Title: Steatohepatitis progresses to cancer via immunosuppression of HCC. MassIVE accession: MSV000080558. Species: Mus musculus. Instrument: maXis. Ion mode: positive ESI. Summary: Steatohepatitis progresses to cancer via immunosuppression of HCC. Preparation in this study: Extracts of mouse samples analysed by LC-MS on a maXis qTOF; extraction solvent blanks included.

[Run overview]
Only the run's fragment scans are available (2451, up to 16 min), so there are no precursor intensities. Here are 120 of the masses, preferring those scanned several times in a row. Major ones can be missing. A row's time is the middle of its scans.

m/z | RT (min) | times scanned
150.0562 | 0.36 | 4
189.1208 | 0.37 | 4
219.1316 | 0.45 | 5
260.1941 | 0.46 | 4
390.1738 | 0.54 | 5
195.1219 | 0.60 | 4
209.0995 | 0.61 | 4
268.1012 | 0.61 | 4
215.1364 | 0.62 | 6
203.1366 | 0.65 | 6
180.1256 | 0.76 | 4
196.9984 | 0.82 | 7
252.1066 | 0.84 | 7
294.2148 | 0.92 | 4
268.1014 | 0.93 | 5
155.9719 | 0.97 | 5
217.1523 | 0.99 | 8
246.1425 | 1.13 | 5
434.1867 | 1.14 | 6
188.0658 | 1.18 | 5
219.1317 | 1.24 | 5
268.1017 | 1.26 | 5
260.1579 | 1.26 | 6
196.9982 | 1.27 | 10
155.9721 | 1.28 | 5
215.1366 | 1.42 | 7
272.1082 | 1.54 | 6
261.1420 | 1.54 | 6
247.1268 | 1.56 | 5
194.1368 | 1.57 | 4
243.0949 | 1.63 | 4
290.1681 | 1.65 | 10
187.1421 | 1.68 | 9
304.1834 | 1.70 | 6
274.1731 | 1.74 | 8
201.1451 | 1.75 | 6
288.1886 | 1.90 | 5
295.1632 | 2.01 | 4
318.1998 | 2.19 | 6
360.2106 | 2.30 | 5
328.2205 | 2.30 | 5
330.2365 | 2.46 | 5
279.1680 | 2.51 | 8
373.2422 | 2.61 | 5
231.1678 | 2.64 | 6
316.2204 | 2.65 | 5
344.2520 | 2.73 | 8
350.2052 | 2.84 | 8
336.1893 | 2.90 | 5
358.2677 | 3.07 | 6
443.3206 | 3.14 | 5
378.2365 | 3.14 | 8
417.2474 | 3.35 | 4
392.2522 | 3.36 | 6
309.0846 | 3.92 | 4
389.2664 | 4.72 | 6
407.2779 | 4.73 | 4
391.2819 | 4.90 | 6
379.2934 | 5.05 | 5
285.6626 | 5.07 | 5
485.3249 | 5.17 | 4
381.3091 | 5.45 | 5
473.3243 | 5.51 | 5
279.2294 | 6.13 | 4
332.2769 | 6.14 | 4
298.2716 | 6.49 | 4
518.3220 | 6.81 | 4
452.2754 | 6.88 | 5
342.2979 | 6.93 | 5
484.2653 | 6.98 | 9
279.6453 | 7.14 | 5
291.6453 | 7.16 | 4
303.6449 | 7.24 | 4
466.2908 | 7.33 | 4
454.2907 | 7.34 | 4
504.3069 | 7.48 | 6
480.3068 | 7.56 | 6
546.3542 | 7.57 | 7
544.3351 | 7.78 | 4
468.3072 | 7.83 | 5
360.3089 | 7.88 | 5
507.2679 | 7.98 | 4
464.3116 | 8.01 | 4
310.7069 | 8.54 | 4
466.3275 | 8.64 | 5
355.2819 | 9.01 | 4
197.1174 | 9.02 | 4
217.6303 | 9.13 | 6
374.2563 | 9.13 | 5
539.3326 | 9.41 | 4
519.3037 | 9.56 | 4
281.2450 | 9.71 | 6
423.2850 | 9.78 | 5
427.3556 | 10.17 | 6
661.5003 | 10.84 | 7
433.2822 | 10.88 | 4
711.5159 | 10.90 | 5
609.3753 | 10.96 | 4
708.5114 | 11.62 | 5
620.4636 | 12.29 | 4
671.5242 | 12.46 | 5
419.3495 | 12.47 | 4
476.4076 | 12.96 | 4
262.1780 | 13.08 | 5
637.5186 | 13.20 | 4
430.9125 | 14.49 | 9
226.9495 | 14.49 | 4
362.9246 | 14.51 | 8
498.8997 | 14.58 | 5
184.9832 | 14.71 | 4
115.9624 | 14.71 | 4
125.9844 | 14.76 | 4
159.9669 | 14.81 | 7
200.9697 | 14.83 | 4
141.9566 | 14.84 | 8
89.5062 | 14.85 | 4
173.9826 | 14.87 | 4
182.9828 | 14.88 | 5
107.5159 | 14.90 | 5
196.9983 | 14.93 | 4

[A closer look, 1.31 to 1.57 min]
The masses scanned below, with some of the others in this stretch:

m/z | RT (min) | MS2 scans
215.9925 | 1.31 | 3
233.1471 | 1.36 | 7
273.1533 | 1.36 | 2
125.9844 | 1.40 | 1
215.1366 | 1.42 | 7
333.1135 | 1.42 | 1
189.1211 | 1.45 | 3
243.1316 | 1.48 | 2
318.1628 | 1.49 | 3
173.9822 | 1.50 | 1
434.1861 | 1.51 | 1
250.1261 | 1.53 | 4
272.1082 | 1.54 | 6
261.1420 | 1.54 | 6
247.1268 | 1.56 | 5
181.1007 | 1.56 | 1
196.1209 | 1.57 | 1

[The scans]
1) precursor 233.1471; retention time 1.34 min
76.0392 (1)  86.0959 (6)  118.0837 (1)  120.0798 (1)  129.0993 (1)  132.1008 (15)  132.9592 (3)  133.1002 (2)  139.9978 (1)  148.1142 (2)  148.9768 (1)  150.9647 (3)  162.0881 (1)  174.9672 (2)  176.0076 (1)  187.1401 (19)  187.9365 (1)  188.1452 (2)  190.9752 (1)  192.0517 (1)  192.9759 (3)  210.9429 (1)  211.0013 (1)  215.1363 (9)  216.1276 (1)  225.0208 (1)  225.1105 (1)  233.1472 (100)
Composition C10H21N2O4+; not identified further. This scan alone may not settle the call.

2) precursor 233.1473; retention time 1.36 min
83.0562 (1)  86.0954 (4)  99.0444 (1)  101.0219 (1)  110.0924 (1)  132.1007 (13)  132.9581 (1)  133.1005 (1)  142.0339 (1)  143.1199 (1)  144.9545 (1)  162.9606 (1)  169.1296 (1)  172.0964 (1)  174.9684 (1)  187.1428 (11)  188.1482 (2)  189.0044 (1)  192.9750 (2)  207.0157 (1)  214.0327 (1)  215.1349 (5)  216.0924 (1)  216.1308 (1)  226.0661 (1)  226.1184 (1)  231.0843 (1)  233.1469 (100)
C10H21N2O4+; most likely C10H20N2O4 as [M+H]+. No structure assigned. This scan alone may not settle the call. (p = 0.80).
Structure candidates for C10H20N2O4 [M+H]+, most likely first:
2-[(3-amino-2-hydroxybutanoyl)amino]-4-methylpentanoic acid, CC(C)CC(NC(=O)C(O)C(C)N)C(=O)O: 0.13
Threonylleucine, CC(C)CC(NC(=O)C(N)C(C)O)C(=O)O: 0.13
Thr-Ile, CCC(C)C(NC(=O)C(N)C(C)O)C(=O)O: 0.03
none of these: 0.71
Annotated peaks:
233.1469 = C10H21N2O4+ (precursor)
187.1428 = C9H19N2O2+ (loss of CH2O2)
172.0964 = C8H14NO3+ (loss of C2H7NO)
132.1007 = C6H14NO2+
101.0219 = C4H5O3+
99.0444 = C5H7O2+
86.0954 = C5H12N+

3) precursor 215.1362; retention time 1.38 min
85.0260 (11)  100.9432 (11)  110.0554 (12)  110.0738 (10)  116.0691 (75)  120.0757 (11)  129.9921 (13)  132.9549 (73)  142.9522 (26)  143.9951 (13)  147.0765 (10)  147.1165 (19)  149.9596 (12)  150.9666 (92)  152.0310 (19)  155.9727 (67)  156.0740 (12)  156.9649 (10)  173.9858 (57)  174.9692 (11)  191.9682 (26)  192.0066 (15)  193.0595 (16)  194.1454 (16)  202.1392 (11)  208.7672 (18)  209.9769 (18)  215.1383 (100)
Small ions: 116.0691 C5H10NO2+.

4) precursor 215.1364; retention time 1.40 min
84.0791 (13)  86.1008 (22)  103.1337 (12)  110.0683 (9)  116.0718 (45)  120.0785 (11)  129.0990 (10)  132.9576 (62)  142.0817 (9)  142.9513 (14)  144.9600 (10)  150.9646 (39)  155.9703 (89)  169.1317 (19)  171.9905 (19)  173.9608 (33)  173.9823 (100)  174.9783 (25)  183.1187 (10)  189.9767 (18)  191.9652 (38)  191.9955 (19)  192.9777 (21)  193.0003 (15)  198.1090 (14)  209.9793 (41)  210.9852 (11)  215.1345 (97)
Losses from the precursor: NH3 to 198.1090, CH2O2 to 169.1317. Small ions: 84.0791 C5H10N+.

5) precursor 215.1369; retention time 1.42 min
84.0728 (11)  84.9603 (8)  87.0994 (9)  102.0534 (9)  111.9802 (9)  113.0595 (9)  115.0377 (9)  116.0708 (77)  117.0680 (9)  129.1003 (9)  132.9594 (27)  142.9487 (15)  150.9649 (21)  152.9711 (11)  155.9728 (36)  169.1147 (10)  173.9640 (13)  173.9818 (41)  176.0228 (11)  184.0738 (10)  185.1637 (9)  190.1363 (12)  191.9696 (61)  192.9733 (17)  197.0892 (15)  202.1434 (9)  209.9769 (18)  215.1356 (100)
Small ions: 102.0534 C4H8NO2+.

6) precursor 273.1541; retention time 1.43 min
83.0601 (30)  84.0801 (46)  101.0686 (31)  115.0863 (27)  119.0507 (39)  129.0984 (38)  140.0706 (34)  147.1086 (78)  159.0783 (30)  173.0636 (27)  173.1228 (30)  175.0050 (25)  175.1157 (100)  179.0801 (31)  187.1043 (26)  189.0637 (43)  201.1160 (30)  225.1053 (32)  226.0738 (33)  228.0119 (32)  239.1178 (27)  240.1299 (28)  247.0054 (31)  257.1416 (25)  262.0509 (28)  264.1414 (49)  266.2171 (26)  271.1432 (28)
Small ions: 115.0863 C5H11N2O+, 84.0801 C5H10N+. Commonly read as 84.0801 (lysine or pipecolate immonium), though other structures fit.

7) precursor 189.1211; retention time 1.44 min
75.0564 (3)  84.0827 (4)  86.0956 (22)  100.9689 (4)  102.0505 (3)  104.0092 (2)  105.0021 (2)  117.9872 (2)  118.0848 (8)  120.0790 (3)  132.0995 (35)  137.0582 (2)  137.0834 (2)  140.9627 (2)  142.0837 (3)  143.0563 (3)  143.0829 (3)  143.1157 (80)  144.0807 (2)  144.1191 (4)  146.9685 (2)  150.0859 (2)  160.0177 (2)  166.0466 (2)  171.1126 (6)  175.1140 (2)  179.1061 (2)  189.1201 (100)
Losses from the precursor: CH2O2 to 143.1157. Small ions: 118.0848 C5H12NO2+, 86.0956 C5H12N+. Commonly read as 86.0956 (leucine or isoleucine immonium), though other structures fit.

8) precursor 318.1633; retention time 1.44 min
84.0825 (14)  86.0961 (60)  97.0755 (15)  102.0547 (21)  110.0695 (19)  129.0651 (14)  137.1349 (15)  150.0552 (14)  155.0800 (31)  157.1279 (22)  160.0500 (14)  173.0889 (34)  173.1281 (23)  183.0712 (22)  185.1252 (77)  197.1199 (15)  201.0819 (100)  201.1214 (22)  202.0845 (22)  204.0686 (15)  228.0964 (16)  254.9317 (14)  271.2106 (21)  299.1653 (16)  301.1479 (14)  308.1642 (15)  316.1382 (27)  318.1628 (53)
Composition C13H24N3O6+; not identified further. This scan alone may not settle the call.

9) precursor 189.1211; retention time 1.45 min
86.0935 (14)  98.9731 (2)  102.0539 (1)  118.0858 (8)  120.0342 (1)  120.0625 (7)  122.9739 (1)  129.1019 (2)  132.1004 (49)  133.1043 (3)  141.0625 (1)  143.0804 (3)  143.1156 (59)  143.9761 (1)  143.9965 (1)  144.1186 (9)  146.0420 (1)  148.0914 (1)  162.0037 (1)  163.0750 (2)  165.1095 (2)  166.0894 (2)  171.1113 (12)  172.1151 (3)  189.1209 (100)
Losses from the precursor: H2O to 171.1113, CH2O2 to 143.1156. Small ions: 118.0858 C5H12NO2+.

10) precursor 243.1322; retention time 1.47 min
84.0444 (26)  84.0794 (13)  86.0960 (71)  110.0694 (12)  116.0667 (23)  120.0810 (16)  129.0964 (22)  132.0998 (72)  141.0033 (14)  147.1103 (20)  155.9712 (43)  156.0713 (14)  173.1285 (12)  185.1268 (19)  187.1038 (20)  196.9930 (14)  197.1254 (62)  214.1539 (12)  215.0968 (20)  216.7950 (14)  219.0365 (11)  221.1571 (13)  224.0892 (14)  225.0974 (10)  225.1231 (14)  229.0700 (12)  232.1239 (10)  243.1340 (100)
Composition C11H19N2O4+; not identified further. This scan alone may not settle the call.

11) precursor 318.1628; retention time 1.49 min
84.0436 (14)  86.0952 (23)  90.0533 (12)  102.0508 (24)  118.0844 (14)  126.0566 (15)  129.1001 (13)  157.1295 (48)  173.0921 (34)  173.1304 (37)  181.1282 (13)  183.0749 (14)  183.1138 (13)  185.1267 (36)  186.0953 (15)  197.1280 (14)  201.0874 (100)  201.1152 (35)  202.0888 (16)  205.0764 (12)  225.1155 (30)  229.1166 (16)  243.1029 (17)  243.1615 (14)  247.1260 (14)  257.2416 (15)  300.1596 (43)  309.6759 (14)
Small ions: 126.0566 C6H8NO2+, 90.0533 C3H8NO2+, 86.0952 C5H12N+. Commonly read as 86.0952 (leucine or isoleucine immonium), though other structures fit.

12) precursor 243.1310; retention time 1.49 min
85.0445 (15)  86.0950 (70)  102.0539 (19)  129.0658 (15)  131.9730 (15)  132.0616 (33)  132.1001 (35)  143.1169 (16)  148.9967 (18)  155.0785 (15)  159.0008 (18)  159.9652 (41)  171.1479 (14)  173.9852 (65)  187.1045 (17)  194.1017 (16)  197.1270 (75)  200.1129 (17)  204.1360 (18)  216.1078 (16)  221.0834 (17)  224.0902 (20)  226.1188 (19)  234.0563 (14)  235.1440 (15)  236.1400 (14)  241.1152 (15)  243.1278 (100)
Losses from the precursor: CH2O2 to 197.1270. Small ions: 102.0539 C4H8NO2+, 86.0950 C5H12N+. Commonly read as 86.0950 (leucine or isoleucine immonium), though other structures fit.

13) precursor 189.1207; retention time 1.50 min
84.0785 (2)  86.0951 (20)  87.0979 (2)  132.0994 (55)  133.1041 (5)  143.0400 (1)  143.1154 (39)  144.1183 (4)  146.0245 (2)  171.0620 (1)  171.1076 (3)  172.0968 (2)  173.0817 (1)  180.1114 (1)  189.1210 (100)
Losses from the precursor: CH2O2 to 143.1154. Small ions: 86.0951 C5H12N+. Commonly read as 86.0951 (leucine or isoleucine immonium), though other structures fit.

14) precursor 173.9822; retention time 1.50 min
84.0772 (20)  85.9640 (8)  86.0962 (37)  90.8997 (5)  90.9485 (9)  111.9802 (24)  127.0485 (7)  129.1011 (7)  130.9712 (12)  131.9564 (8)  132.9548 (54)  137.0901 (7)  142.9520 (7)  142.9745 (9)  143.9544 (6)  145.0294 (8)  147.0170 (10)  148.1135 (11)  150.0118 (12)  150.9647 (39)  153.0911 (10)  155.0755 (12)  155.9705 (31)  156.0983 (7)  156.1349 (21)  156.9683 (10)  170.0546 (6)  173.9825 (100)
Losses from the precursor: H2O to 155.9705.

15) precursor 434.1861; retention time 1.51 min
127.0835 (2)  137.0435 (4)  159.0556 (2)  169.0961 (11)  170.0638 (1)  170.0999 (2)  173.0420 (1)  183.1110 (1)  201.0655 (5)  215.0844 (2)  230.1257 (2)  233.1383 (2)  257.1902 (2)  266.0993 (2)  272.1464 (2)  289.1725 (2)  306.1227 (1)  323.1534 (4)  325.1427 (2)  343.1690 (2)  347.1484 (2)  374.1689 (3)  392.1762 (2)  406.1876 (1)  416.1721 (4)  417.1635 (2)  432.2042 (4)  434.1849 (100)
Losses from the precursor: H2O to 416.1721, C2H2O to 392.1762.

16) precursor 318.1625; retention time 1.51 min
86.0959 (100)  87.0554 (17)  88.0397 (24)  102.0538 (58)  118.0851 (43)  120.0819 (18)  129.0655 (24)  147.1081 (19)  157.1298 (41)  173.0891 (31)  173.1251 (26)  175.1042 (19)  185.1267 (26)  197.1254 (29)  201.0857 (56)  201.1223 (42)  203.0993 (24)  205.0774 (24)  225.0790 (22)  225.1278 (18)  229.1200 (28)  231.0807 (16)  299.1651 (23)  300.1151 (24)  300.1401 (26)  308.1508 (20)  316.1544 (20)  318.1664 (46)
C13H24N3O6+; most likely C13H23N3O6 as [M+H]+. No structure assigned. This scan alone may not settle the call. (p = 0.90).
Annotated peaks:
318.1664 = C13H24N3O6+ (precursor)
201.1223 = C9H17N2O3+
201.0857 = C8H13N2O4+
185.1267 = C9H17N2O2+
129.0655 = C5H9N2O2+
120.0819 = C8H10N+
118.0851 = C5H12NO2+
102.0538 = C4H8NO2+
88.0397 = C3H6NO2+
87.0554 = C3H7N2O+
86.0959 = C5H12N+

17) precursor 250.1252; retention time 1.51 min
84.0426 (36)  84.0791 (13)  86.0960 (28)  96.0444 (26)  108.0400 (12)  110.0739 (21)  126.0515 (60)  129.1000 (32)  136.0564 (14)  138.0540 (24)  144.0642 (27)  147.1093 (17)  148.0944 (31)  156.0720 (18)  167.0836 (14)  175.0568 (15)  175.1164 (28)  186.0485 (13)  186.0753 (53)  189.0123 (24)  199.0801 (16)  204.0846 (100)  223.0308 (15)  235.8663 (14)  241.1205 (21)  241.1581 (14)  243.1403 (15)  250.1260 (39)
Losses from the precursor: C2H6O to 204.0846. Small ions: 86.0960 C5H12N+, 84.0791 C5H10N+. Commonly read as 86.0960 (leucine or isoleucine immonium), though other structures fit.

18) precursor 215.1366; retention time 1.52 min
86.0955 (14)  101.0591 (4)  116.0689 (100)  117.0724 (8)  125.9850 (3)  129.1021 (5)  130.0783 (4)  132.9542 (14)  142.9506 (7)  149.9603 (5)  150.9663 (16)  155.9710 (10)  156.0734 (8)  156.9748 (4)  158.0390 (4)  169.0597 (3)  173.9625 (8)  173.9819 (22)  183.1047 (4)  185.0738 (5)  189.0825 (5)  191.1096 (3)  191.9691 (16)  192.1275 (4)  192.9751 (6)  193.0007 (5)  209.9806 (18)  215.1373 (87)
C10H19N2O3+; most likely C10H18N2O3 as [M+H]+. No structure assigned. This scan alone may not settle the call. (p = 0.77).
Annotated peaks:
215.1373 = C10H19N2O3+ (precursor)
129.1021 = C6H13N2O+ (loss of C4H6O2)
116.0689 = C5H10NO2+ (loss of C5H9NO)
86.0955 = C5H12N+

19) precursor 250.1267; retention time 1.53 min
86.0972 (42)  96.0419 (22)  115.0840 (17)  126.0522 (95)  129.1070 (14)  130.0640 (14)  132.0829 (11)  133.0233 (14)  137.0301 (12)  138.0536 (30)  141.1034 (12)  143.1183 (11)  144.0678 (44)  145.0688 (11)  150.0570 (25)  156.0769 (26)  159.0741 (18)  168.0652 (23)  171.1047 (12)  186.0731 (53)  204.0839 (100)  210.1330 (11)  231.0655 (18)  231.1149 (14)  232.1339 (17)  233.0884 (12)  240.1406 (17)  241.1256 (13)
Losses from the precursor: C2H6O to 204.0839. Small ions: 141.1034 C7H13N2O+, 86.0972 C5H12N+. Commonly read as 86.0972 (leucine or isoleucine immonium), though other structures fit.

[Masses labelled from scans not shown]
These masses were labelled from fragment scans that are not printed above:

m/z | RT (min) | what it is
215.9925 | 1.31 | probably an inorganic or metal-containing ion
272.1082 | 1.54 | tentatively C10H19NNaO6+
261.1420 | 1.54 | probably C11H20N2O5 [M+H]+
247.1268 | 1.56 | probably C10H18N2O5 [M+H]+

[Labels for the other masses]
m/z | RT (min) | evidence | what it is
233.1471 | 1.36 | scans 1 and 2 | probably C10H20N2O4 [M+H]+
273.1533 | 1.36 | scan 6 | unlabelled
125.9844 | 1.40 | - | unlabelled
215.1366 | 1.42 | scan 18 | probably C10H18N2O3 [M+H]+
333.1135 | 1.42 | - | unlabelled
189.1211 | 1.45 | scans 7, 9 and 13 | unlabelled
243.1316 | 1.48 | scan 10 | probably C11H19N2O4+
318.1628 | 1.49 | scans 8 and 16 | probably C13H23N3O6 [M+H]+
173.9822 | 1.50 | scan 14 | unlabelled
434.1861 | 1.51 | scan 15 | unlabelled
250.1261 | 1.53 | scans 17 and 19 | unlabelled
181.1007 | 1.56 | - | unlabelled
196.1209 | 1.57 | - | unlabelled